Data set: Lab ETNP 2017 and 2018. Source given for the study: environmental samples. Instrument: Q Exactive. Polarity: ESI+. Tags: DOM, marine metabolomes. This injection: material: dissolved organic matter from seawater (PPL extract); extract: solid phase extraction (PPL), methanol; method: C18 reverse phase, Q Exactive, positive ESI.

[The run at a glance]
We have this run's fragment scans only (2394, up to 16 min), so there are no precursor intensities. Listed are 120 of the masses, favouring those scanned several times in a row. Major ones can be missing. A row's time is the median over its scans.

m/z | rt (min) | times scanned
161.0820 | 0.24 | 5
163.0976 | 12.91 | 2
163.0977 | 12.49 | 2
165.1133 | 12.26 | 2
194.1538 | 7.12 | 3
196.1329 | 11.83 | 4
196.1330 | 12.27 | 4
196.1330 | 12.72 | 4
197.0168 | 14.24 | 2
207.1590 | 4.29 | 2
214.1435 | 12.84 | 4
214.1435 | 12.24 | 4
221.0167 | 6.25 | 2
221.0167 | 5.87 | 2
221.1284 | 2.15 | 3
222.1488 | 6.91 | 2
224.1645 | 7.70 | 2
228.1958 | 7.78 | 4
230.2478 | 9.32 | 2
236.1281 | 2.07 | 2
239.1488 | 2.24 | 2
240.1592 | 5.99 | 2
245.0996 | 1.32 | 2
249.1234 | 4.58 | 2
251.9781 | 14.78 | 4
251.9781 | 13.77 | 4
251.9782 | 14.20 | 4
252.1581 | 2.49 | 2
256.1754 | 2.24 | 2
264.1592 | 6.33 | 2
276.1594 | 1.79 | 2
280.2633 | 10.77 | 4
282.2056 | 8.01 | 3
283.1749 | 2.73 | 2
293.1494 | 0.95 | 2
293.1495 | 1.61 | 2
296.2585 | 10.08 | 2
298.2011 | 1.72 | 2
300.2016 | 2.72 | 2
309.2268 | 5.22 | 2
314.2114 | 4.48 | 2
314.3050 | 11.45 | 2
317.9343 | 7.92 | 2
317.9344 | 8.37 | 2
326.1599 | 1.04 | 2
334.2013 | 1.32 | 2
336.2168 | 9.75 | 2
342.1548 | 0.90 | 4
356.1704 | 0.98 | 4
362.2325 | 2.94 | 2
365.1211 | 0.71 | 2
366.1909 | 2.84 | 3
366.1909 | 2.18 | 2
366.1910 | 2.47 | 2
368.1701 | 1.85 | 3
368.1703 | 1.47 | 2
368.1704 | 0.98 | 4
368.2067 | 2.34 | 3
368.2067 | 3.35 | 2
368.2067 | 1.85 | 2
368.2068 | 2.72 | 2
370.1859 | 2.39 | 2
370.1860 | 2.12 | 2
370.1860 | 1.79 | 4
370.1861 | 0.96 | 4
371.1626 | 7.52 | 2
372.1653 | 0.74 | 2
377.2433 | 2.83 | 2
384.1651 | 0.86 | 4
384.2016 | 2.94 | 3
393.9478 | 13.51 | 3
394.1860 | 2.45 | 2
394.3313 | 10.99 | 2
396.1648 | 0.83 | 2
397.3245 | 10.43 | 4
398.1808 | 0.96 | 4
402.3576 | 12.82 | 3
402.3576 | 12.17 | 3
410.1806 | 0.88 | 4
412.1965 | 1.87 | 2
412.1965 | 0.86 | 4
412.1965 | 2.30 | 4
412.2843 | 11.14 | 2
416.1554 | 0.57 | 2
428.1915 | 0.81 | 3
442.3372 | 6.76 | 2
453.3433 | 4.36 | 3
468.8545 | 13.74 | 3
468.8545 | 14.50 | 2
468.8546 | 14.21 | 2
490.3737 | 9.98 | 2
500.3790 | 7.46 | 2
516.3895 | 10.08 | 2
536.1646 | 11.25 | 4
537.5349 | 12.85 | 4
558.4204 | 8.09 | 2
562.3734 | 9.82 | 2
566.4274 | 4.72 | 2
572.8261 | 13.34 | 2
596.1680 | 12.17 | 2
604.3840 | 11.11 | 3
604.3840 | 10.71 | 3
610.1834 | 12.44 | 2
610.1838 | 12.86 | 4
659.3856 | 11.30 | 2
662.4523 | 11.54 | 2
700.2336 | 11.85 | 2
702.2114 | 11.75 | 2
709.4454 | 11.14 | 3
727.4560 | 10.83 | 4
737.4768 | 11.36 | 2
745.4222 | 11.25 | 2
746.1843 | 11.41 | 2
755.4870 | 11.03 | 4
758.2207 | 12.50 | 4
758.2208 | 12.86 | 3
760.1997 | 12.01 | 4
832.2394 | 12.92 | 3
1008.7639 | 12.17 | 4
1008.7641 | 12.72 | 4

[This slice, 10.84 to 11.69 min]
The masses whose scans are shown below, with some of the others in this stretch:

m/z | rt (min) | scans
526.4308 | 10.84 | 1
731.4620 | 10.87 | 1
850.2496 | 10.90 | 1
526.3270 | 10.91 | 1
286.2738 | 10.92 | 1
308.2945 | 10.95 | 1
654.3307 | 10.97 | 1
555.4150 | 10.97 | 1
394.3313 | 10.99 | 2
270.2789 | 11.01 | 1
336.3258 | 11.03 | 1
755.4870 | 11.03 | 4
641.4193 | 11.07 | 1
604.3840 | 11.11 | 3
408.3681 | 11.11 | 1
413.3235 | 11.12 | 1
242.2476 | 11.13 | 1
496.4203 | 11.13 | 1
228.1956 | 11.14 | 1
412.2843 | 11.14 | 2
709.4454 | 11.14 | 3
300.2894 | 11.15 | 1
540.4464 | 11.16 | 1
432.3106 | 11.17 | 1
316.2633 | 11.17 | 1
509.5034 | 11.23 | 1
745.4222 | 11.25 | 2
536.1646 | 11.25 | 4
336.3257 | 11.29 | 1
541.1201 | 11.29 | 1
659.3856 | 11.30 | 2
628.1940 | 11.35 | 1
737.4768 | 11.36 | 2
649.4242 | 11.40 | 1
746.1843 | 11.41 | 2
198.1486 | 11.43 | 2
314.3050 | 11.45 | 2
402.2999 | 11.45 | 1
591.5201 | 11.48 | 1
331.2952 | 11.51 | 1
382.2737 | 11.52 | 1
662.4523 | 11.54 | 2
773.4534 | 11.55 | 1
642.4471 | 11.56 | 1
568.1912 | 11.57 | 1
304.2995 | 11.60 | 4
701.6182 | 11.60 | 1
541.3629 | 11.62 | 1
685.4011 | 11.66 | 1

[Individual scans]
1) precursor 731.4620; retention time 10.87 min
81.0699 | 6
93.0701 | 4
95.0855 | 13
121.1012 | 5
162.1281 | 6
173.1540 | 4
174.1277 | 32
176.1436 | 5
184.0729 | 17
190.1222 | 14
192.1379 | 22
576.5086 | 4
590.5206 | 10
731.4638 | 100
By mass alone: 174.1277 C12H16N+, 173.1540 C10H21O2+, 162.1281 C11H16N+, 121.1012 C9H13+, 95.0855 C7H11+, 93.0701 C7H9+, 81.0699 C6H9+. Formula candidates: C44H63N2O7+, score 0.46.

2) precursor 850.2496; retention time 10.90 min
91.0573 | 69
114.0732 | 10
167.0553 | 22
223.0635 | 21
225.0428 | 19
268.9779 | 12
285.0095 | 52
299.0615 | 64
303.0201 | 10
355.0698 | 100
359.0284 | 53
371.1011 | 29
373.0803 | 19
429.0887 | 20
Likely siloxane background ion.

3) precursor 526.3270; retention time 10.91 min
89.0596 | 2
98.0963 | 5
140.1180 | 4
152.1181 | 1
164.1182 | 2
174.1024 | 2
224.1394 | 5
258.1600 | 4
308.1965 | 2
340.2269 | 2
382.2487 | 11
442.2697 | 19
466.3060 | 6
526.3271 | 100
Likely formula C30H43N3O5 ([M+H]+, ion C30H44N3O5+).
Peaks:
- m/z 98.0963 C6H12N+
- m/z 140.1180 C7H14N3+
- m/z 152.1181 C8H14N3+
- m/z 164.1182 C9H14N3+
- m/z 174.1024 C10H12N3+
- m/z 224.1394 C11H18N3O2+
- m/z 258.1600 C15H20N3O+
- m/z 308.1965 C16H26N3O3+
- m/z 340.2269 C22H30NO2+ (C8H14N2O3 lost)
- m/z 382.2487 C23H32N3O2+ (C7H12O3 lost)
- m/z 442.2697 C25H36N3O4+ (C5H8O lost)
- m/z 466.3060 C28H40N3O3+ (C2H4O2 lost)
- m/z 526.3271 C30H44N3O5+ (precursor)

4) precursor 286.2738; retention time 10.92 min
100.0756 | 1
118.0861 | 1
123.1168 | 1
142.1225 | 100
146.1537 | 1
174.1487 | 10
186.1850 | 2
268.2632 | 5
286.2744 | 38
The ion is C17H36NO2+.
Peaks:
- m/z 142.1225 C8H16NO+ (C9H20O lost)
- m/z 174.1487 C9H20NO2+ (C8H16 lost)
- m/z 268.2632 C17H34NO+ (H2O lost)
- m/z 286.2744 C17H36NO2+ (precursor)

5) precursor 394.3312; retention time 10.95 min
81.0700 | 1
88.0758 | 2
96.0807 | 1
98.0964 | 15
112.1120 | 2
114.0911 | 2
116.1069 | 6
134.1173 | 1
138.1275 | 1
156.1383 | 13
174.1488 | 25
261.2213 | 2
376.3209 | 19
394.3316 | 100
Likely formula C24H43NO3 ([M+H]+, ion C24H44NO3+).
Peaks:
- m/z 81.0700 C6H9+
- m/z 88.0758 C4H10NO+
- m/z 96.0807 C6H10N+
- m/z 98.0964 C6H12N+
- m/z 112.1120 C7H14N+
- m/z 114.0911 C6H12NO+
- m/z 116.1069 C6H14NO+
- m/z 134.1173 C6H16NO2+
- m/z 138.1275 C9H16N+
- m/z 156.1383 C9H18NO+
- m/z 174.1488 C9H20NO2+
- m/z 261.2213 C18H29O+ (C6H15NO2 lost)
- m/z 376.3209 C24H42NO2+ (H2O lost)
- m/z 394.3316 C24H44NO3+ (precursor)

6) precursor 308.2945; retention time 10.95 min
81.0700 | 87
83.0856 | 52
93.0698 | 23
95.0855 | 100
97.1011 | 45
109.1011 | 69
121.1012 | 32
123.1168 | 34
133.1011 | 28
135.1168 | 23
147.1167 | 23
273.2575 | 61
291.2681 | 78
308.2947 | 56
A weak lead: FA 20:2 amide, C20H37NO, [M+H]+.
Peaks:
- m/z 81.0700 C6H9+
- m/z 83.0856 C6H11+
- m/z 93.0698 C7H9+
- m/z 95.0855 C7H11+
- m/z 97.1011 C7H13+
- m/z 109.1011 C8H13+ (C12H25NO lost)
- m/z 121.1012 C9H13+ (C11H25NO lost)
- m/z 123.1168 C9H15+ (C11H23NO lost)
- m/z 133.1011 C10H13+
- m/z 135.1168 C10H15+ (C10H23NO lost)
- m/z 147.1167 C11H15+
- m/z 273.2575 C20H33+ (H2O + NH3 lost)
- m/z 291.2681 C20H35O+ (NH3 lost)
- m/z 308.2947 C20H38NO+ (precursor)

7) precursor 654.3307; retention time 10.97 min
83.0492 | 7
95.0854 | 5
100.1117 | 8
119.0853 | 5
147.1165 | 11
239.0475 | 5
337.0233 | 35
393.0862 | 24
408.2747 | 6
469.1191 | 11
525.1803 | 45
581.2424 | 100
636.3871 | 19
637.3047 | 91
Tentatively CC(C)(C)c1ccc(OP2(=O)OCC3(CO2)COP(=O)(Oc2ccc(C(C)(C)C)cc2C(C)(C)C)OC3)c(C(C)(C)C)c1 (C33H50O8P2, [M+NH4]+).
Peaks:
- m/z 83.0492 C5H7O+
- m/z 95.0854 C7H11+
- m/z 119.0853 C9H11+
- m/z 147.1165 C11H15+
- m/z 239.0475 C11H12O4P+
- m/z 337.0233 C11H15O8P2+
- m/z 393.0862 C15H23O8P2+
- m/z 408.2747 C23H38NO5+
- m/z 525.1803 C25H35O8P2+ (C8H19N lost)
- m/z 581.2424 C29H43O8P2+ (C4H11N lost)
- m/z 637.3047 C33H51O8P2+ (NH3 lost)
Chance of each structure for C33H50O8P2 [M+NH4]+:
- CC(C)(C)c1ccc(OP2(=O)OCC3(CO2)COP(=O)(Oc2ccc(C(C)(C)C)cc2C(C)(C)C)OC3)c(C(C)(C)C)c1 (63%)
- something else (37%)

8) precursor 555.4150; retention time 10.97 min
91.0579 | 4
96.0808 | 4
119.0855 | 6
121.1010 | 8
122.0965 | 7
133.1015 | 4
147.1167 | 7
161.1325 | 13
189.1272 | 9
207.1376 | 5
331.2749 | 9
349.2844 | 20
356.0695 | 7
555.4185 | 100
Likely formula C34H54N2O4 ([M+H]+, ion C34H55N2O4+).
Peaks:
- m/z 96.0808 C6H10N+
- m/z 119.0855 C9H11+
- m/z 121.1010 C9H13+
- m/z 122.0965 C8H12N+
- m/z 133.1015 C10H13+
- m/z 147.1167 C11H15+
- m/z 161.1325 C12H17+
- m/z 189.1272 C13H17O+
- m/z 207.1376 C13H19O2+
- m/z 331.2749 C21H35N2O+
- m/z 349.2844 C21H37N2O2+
- m/z 555.4185 C34H55N2O4+ (precursor)

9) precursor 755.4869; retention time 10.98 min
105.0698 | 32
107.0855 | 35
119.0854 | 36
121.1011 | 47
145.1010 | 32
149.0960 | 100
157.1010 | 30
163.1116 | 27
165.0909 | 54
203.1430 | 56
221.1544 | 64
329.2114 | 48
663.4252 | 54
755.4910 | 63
Ion formula probably C48H67O7+. This scan alone may not settle the call.
Peaks:
- m/z 105.0698 C8H9+
- m/z 107.0855 C8H11+
- m/z 119.0854 C9H11+
- m/z 121.1011 C9H13+
- m/z 145.1010 C11H13+
- m/z 149.0960 C10H13O+
- m/z 157.1010 C12H13+
- m/z 163.1116 C11H15O+
- m/z 165.0909 C10H13O2+
- m/z 203.1430 C14H19O+
- m/z 221.1544 C14H21O2+
- m/z 329.2114 C21H29O3+
- m/z 663.4252 C41H59O7+ (C7H8 lost)
- m/z 755.4910 C48H67O7+ (precursor)

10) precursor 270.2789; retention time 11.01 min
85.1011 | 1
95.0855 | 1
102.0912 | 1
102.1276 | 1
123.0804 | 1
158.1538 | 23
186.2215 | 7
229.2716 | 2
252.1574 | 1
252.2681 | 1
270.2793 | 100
Likely formula C17H35NO ([M+H]+, ion C17H36NO+).
Peaks:
- m/z 102.1276 C6H16N+ (C11H20O lost)
- m/z 158.1538 C9H20NO+ (C8H16 lost)
- m/z 186.2215 C12H28N+ (C5H8O lost)
- m/z 270.2793 C17H36NO+ (precursor)

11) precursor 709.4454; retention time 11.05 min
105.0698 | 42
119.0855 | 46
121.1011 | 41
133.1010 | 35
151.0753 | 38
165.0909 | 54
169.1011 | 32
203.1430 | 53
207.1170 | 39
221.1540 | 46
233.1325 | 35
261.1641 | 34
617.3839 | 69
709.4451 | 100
Formula candidates: C46H61O6+, score 0.62. The first would be C46H60O6 as [M+H]+. If C46H61O6+: fragment formulas: 617.3839 C39H53O6+, 261.1641 C20H21+, 233.1325 C18H17+, 221.1540 C14H21O2+, 207.1170 C16H15+, 203.1430 C14H19O+, 169.1011 C13H13+, 165.0909 C10H13O2+, 151.0753 C9H11O2+, 133.1010 C10H13+, 121.1011 C9H13+, 119.0855 C9H11+, 105.0698 C8H9+.

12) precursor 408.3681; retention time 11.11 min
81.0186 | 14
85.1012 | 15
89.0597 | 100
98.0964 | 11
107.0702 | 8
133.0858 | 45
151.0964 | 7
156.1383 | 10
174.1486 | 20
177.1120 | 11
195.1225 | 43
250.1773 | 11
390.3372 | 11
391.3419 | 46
The ion is C22H50NO5+.
Peaks:
- m/z 85.1012 C6H13+
- m/z 107.0702 C4H11O3+
- m/z 151.0964 C6H15O4+
- m/z 156.1383 C9H18NO+
- m/z 174.1486 C9H20NO2+
- m/z 195.1225 C8H19O5+
- m/z 391.3419 C22H47O5+ (NH3 lost)

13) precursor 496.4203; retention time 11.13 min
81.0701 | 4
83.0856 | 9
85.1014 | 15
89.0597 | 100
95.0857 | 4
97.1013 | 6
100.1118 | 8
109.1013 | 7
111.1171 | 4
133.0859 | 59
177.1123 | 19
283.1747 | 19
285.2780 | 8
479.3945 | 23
Tentatively 3,6,9,12,15,18-Hexaoxadotriacontan-1-ol, CCCCCCCCCCCCCCOCCOCCOCCOCCOCCOCCO or a related isomer (C26H54O7, [M+NH4]+).
Peaks:
- m/z 81.0701 C6H9+
- m/z 83.0856 C6H11+
- m/z 85.1014 C6H13+
- m/z 95.0857 C7H11+
- m/z 97.1013 C7H13+
- m/z 109.1013 C8H13+
- m/z 111.1171 C8H15+
- m/z 283.1747 C12H27O7+
- m/z 479.3945 C26H55O7+ (NH3 lost)

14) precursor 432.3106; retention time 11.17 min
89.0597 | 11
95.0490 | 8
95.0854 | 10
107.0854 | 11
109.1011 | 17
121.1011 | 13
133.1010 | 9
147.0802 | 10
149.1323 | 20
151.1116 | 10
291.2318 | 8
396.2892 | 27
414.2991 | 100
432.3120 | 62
The ion is C26H42NO4+.
Peaks:
- m/z 95.0490 C6H7O+
- m/z 95.0854 C7H11+
- m/z 107.0854 C8H11+
- m/z 109.1011 C8H13+
- m/z 121.1011 C9H13+
- m/z 133.1010 C10H13+
- m/z 147.0802 C10H11O+
- m/z 149.1323 C11H17+
- m/z 151.1116 C10H15O+
- m/z 291.2318 C19H31O2+ (C7H11NO2 lost)
- m/z 396.2892 C26H38NO2+ (2 H2O lost)
- m/z 414.2991 C26H40NO3+ (H2O lost)
- m/z 432.3120 C26H42NO4+ (precursor)

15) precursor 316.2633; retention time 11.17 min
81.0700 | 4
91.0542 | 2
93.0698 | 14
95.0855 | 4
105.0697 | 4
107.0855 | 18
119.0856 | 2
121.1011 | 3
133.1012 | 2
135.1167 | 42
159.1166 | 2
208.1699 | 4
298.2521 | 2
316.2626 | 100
The ion is C21H34NO+.
Peaks:
- m/z 81.0700 C6H9+
- m/z 91.0542 C7H7+
- m/z 93.0698 C7H9+
- m/z 95.0855 C7H11+
- m/z 105.0697 C8H9+
- m/z 107.0855 C8H11+
- m/z 119.0856 C9H11+ (C12H23NO lost)
- m/z 121.1011 C9H13+ (C12H21NO lost)
- m/z 135.1167 C10H15+ (C11H19NO lost)
- m/z 159.1166 C12H15+ (C9H19NO lost)
- m/z 208.1699 C13H22NO+ (C8H12 lost)
- m/z 298.2521 C21H32N+ (H2O lost)
- m/z 316.2626 C21H34NO+ (precursor)

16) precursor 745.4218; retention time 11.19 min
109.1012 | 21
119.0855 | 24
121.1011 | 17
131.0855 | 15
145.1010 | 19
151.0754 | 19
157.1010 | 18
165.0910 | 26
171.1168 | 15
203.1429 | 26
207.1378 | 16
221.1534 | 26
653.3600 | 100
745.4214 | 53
Formula candidates: C34H65O17+, score 0.69; C45H62O7P+, score 0.24. The first would be C34H64O17 as [M+H]+. If C34H65O17+: assigned product ions: 653.3600 C27H57O17+, 221.1534 C14H21O2+, 207.1378 C13H19O2+, 203.1429 C14H19O+, 171.1168 C13H15+, 165.0910 C10H13O2+, 157.1010 C12H13+, 151.0754 C9H11O2+, 145.1010 C11H13+, 131.0855 C10H11+, 121.1011 C9H13+, 119.0855 C9H11+, 109.1012 C8H13+.

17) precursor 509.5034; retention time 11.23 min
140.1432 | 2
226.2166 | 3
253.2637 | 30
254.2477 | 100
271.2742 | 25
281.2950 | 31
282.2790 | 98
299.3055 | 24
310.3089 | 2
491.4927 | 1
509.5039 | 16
Likely formula C32H64N2O2 ([M+H]+, ion C32H65N2O2+).
Peaks:
- m/z 253.2637 C16H33N2+
- m/z 254.2477 C16H32NO+
- m/z 271.2742 C16H35N2O+
- m/z 281.2950 C18H37N2+
- m/z 282.2790 C18H36NO+
- m/z 299.3055 C18H39N2O+
- m/z 509.5039 C32H65N2O2+ (precursor)
Chance of each structure for C32H64N2O2 [M+H]+:
- N-[2-(tetradecanoylamino)ethyl]hexadecanamide, CCCCCCCCCCCCCCCC(=O)NCCNC(=O)CCCCCCCCCCCCC (50%)
- something else (50%)

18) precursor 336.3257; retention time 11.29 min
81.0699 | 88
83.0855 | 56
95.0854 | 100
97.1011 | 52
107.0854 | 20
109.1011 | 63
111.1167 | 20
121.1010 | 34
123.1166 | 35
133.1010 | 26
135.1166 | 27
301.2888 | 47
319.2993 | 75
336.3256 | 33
Likely formula C22H41NO ([M+H]+, ion C22H42NO+).
Peaks:
- m/z 81.0699 C6H9+
- m/z 83.0855 C6H11+
- m/z 95.0854 C7H11+
- m/z 97.1011 C7H13+
- m/z 107.0854 C8H11+
- m/z 109.1011 C8H13+
- m/z 111.1167 C8H15+
- m/z 121.1010 C9H13+
- m/z 123.1166 C9H15+
- m/z 133.1010 C10H13+
- m/z 135.1166 C10H15+
- m/z 301.2888 C22H37+ (H2O + NH3 lost)
- m/z 319.2993 C22H39O+ (NH3 lost)
- m/z 336.3256 C22H42NO+ (precursor)

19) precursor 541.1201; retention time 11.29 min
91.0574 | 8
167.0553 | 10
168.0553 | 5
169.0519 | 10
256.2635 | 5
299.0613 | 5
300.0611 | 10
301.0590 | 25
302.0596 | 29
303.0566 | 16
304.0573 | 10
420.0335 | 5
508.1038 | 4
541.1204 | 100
By mass alone: 168.0553 C10H6N3+.

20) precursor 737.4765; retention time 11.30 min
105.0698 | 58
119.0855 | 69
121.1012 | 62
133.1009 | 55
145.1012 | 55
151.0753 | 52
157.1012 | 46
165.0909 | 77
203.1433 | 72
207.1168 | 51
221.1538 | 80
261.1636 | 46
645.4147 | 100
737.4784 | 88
Ion formula probably C48H65O6+. Another ion of the same compound would help confirm this.
Peaks:
- m/z 105.0698 C8H9+
- m/z 119.0855 C9H11+
- m/z 121.1012 C9H13+
- m/z 133.1009 C10H13+
- m/z 145.1012 C11H13+
- m/z 151.0753 C9H11O2+
- m/z 157.1012 C12H13+
- m/z 165.0909 C10H13O2+
- m/z 203.1433 C14H19O+
- m/z 207.1168 C16H15+
- m/z 221.1538 C14H21O2+
- m/z 261.1636 C20H21+
- m/z 645.4147 C41H57O6+ (C7H8 lost)
- m/z 737.4784 C48H65O6+ (precursor)

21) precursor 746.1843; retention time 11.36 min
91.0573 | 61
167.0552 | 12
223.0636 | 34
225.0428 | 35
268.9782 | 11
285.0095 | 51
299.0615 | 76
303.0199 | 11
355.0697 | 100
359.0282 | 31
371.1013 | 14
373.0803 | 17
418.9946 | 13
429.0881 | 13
Likely siloxane background ion.

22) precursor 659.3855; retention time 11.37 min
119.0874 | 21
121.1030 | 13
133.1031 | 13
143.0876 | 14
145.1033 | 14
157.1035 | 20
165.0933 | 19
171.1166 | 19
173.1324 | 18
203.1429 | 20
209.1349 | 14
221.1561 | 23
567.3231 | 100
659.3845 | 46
By mass alone: 173.1324 C13H17+, 171.1166 C13H15+.

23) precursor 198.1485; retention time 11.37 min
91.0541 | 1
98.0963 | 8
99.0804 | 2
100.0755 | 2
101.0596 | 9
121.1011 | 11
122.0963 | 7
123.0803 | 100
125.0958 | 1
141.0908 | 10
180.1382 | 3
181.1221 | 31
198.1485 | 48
The ion is C11H20NO2+.
Peaks:
- m/z 98.0963 C6H12N+ (C5H8O2 lost)
- m/z 101.0596 C5H9O2+ (C6H11N lost)
- m/z 121.1011 C9H13+ (C2H7NO2 lost)
- m/z 122.0963 C8H12N+ (C3H8O2 lost)
- m/z 123.0803 C8H11O+ (C3H9NO lost)
- m/z 141.0908 C8H13O2+ (C3H7N lost)
- m/z 181.1221 C11H17O2+ (NH3 lost)
- m/z 198.1485 C11H20NO2+ (precursor)

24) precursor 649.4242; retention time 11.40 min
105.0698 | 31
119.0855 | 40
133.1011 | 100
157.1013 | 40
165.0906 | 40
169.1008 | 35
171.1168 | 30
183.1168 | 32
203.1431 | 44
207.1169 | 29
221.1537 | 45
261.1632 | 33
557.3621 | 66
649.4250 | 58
Ion formula probably C44H57O4+.
Peaks:
- m/z 105.0698 C8H9+
- m/z 119.0855 C9H11+
- m/z 133.1011 C10H13+
- m/z 157.1013 C12H13+
- m/z 165.0906 C10H13O2+
- m/z 169.1008 C13H13+
- m/z 171.1168 C13H15+
- m/z 183.1168 C14H15+
- m/z 203.1431 C14H19O+
- m/z 207.1169 C16H15+
- m/z 221.1537 C14H21O2+
- m/z 261.1632 C20H21+
- m/z 557.3621 C37H49O4+ (C7H8 lost)
- m/z 649.4250 C44H57O4+ (precursor)

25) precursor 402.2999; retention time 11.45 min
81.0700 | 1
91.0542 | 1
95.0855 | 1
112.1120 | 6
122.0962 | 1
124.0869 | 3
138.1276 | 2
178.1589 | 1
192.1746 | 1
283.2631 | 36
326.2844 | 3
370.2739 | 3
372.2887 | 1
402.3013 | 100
Ion formula probably C25H40NO3+.
Peaks:
- m/z 112.1120 C7H14N+
- m/z 138.1276 C9H16N+
- m/z 283.2631 C18H35O2+ (C7H5NO lost)
- m/z 326.2844 C23H36N+ (C2H4O3 lost)
- m/z 370.2739 C24H36NO2+ (CH4O lost)
- m/z 402.3013 C25H40NO3+ (precursor)

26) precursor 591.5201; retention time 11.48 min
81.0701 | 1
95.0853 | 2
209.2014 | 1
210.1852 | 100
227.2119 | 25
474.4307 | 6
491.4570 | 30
Ion formula probably C35H67N4O3+.
Peaks:
- m/z 210.1852 C13H24NO+
- m/z 227.2119 C13H27N2O+
- m/z 474.4307 C31H56NO2+ (C4H11N3O lost)
- m/z 491.4570 C31H59N2O2+ (C4H8N2O lost)

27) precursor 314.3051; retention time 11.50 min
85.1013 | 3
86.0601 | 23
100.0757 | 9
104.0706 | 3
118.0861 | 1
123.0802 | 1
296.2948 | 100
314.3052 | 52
Likely formula C19H39NO2 ([M+H]+, ion C19H40NO2+).
Peaks:
- m/z 86.0601 C4H8NO+
- m/z 100.0757 C5H10NO+
- m/z 296.2948 C19H38NO+ (H2O lost)
- m/z 314.3052 C19H40NO2+ (precursor)

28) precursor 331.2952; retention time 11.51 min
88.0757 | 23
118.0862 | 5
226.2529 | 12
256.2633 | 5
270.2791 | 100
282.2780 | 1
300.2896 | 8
Ion formula probably C18H39N2O3+.
Peaks:
- m/z 88.0757 C4H10NO+
- m/z 118.0862 C5H12NO2+
- m/z 226.2529 C15H32N+ (C3H7NO3 lost)
- m/z 256.2633 C16H34NO+ (C2H5NO2 lost)
- m/z 270.2791 C17H36NO+ (CH3NO2 lost)

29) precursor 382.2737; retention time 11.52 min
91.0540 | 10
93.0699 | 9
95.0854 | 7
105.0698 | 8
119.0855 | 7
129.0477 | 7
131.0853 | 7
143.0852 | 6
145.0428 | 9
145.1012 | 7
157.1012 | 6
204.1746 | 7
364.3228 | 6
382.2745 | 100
Ion formula probably C25H36NO2+.
Peaks:
- m/z 91.0540 C7H7+
- m/z 93.0699 C7H9+
- m/z 95.0854 C7H11+
- m/z 105.0698 C8H9+
- m/z 119.0855 C9H11+
- m/z 131.0853 C10H11+
- m/z 143.0852 C11H11+
- m/z 145.1012 C11H13+
- m/z 157.1012 C12H13+
- m/z 204.1746 C14H22N+ (C11H14O2 lost)
- m/z 382.2745 C25H36NO2+ (precursor)

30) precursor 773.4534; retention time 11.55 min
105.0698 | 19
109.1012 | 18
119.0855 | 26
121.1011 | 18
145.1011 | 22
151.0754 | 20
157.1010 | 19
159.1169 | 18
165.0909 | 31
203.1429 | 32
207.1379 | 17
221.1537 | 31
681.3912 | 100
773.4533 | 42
By mass alone: 159.1169 C12H15+, 157.1010 C12H13+, 151.0754 C9H11O2+, 145.1011 C11H13+, 121.1011 C9H13+, 119.0855 C9H11+, 109.1012 C8H13+, 105.0698 C8H9+.

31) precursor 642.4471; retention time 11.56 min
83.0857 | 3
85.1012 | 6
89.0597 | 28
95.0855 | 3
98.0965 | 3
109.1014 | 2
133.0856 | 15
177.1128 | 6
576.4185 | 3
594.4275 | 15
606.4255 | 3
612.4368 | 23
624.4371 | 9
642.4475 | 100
Neutral losses: H2O to 624.4371, CH2O to 612.4368, 2 H2O to 606.4255. By mass alone: 133.0856 C6H13O3+, 109.1014 C8H13+, 98.0965 C6H12N+, 95.0855 C7H11+, 89.0597 C4H9O2+, 85.1012 C6H13+, 83.0857 C6H11+. Often a marker: 133.0856 (polyethylene glycol unit), 89.0597 (polyethylene glycol unit); isomers are possible.

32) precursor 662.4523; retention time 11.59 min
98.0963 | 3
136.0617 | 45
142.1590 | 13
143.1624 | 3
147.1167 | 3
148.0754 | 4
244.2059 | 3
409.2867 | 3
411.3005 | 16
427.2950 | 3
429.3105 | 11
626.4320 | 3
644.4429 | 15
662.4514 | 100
Ion formula probably C40H60N3O5+. This scan alone may not settle the call.
Peaks:
- m/z 98.0963 C6H12N+
- m/z 142.1590 C9H20N+
- m/z 147.1167 C11H15+
- m/z 148.0754 C9H10NO+
- m/z 244.2059 C17H26N+
- m/z 411.3005 C26H39N2O2+
- m/z 427.2950 C26H39N2O3+
- m/z 429.3105 C26H41N2O3+
- m/z 626.4320 C40H56N3O3+ (2 H2O lost)
- m/z 644.4429 C40H58N3O4+ (H2O lost)
- m/z 662.4514 C40H60N3O5+ (precursor)

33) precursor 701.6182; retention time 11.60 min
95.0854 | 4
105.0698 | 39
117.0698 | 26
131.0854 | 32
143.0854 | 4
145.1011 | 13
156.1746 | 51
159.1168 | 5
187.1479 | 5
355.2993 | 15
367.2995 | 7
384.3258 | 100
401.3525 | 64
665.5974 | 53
Ion formula probably C44H81N2O4+.
Peaks:
- m/z 95.0854 C7H11+
- m/z 105.0698 C8H9+
- m/z 117.0698 C9H9+
- m/z 131.0854 C10H11+
- m/z 143.0854 C11H11+
- m/z 145.1011 C11H13+
- m/z 156.1746 C10H22N+
- m/z 159.1168 C12H15+
- m/z 187.1479 C14H19+
- m/z 355.2993 C25H39O+
- m/z 367.2995 C26H39O+
- m/z 384.3258 C26H42NO+
- m/z 401.3525 C26H45N2O+
- m/z 665.5974 C44H77N2O2+ (2 H2O lost)
Chance of each structure for C44H80N2O4 [M+H]+:
- CCCCCCC(O)CCCCCCCCCCC(=O)NCc1cccc(CNC(=O)CCCCCCCCCCC(O)CCCCCC)c1 (32%)
- something else (68%)

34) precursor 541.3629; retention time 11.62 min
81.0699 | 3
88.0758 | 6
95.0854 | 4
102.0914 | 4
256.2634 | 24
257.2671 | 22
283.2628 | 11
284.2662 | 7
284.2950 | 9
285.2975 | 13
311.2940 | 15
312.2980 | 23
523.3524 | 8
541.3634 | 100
Ion formula probably C32H49N2O5+.
Peaks:
- m/z 81.0699 C6H9+
- m/z 88.0758 C4H10NO+
- m/z 95.0854 C7H11+
- m/z 102.0914 C5H12NO+
- m/z 256.2634 C16H34NO+
- m/z 283.2628 C18H35O2+
- m/z 284.2950 C18H38NO+
- m/z 311.2940 C20H39O2+
- m/z 523.3524 C32H47N2O4+ (H2O lost)
- m/z 541.3634 C32H49N2O5+ (precursor)

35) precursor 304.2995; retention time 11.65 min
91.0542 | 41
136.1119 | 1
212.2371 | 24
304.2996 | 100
The ion is C21H38N+. Class: Benzene and substituted derivatives.
Peaks:
- m/z 91.0542 C7H7+
- m/z 212.2371 C14H30N+ (C7H8 lost)
- m/z 304.2996 C21H38N+ (precursor)

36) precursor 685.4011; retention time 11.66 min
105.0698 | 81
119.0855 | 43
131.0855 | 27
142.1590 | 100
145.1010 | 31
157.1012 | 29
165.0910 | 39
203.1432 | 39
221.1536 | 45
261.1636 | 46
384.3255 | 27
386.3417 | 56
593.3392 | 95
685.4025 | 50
Formula candidates: C33H57N4O11+, score 0.58. The first would be C33H56N4O11 as [M+H]+. If C33H57N4O11+: peaks explained: 593.3392 C26H49N4O11+, 386.3417 C26H44NO+, 384.3255 C26H42NO+, 261.1636 C20H21+, 221.1536 C14H21O2+, 203.1432 C14H19O+, 165.0910 C10H13O2+, 157.1012 C12H13+, 145.1010 C11H13+, 142.1590 C9H20N+, 131.0855 C10H11+, 119.0855 C9H11+, 105.0698 C8H9+.

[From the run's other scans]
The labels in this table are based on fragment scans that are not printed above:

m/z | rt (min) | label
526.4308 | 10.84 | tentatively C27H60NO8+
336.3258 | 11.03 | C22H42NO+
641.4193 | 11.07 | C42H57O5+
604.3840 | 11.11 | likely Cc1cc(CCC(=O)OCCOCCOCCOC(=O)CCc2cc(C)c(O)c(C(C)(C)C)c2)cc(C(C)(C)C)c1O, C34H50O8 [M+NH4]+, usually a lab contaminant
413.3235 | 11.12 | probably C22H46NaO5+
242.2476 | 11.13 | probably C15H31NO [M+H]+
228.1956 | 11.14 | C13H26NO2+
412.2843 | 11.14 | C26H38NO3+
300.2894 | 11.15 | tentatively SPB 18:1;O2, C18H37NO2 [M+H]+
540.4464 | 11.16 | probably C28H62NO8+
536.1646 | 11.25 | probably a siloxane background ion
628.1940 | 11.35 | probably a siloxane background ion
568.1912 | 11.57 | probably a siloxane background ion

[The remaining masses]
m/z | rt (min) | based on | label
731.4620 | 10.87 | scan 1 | no label
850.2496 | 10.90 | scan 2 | probably a siloxane background ion
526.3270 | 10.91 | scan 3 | probably C30H43N3O5 [M+H]+
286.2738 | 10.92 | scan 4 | C17H36NO2+
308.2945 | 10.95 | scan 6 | tentatively FA 20:2 amide, C20H37NO [M+H]+
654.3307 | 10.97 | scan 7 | tentatively CC(C)(C)c1ccc(OP2(=O)OCC3(CO2)COP(=O)(Oc2ccc(C(C)(C)C)cc2C(C)(C)C)OC3)c(C(C)(C)C)c1, C33H50O8P2 [M+NH4]+, usually a lab contaminant
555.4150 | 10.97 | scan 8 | probably C34H54N2O4 [M+H]+
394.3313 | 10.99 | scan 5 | probably C24H43NO3 [M+H]+
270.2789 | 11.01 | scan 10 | probably C17H35NO [M+H]+
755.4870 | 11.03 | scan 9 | tentatively C48H67O7+
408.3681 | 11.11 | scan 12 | C22H50NO5+
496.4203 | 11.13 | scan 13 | tentatively 3,6,9,12,15,18-Hexaoxadotriacontan-1-ol or an isomer, C26H54O7 [M+NH4]+, usually a lab contaminant
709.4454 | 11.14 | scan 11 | no label
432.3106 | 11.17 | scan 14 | C26H42NO4+
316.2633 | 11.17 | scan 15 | C21H34NO+
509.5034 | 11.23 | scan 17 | probably C32H64N2O2 [M+H]+
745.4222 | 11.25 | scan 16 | no label
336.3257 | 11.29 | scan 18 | probably C22H41NO [M+H]+
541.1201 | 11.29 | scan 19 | no label
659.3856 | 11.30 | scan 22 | no label
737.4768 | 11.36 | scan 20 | tentatively C48H65O6+
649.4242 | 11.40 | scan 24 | tentatively C44H57O4+
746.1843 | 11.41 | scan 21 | probably a siloxane background ion
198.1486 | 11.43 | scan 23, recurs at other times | C11H20NO2+ (perhaps background, or a peak's tail)
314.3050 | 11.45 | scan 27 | probably C19H39NO2 [M+H]+
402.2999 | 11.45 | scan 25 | tentatively C25H40NO3+
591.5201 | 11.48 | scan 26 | tentatively C35H67N4O3+
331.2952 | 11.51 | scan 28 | tentatively C18H39N2O3+
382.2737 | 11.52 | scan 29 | tentatively C25H36NO2+
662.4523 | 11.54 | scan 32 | tentatively C40H60N3O5+
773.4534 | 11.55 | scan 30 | no label
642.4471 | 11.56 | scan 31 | no label
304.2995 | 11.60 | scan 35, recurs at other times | C21H38N+ (perhaps background, or a peak's tail)
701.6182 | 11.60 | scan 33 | tentatively C44H81N2O4+
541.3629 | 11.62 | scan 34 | tentatively C32H49N2O5+
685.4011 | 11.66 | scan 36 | no label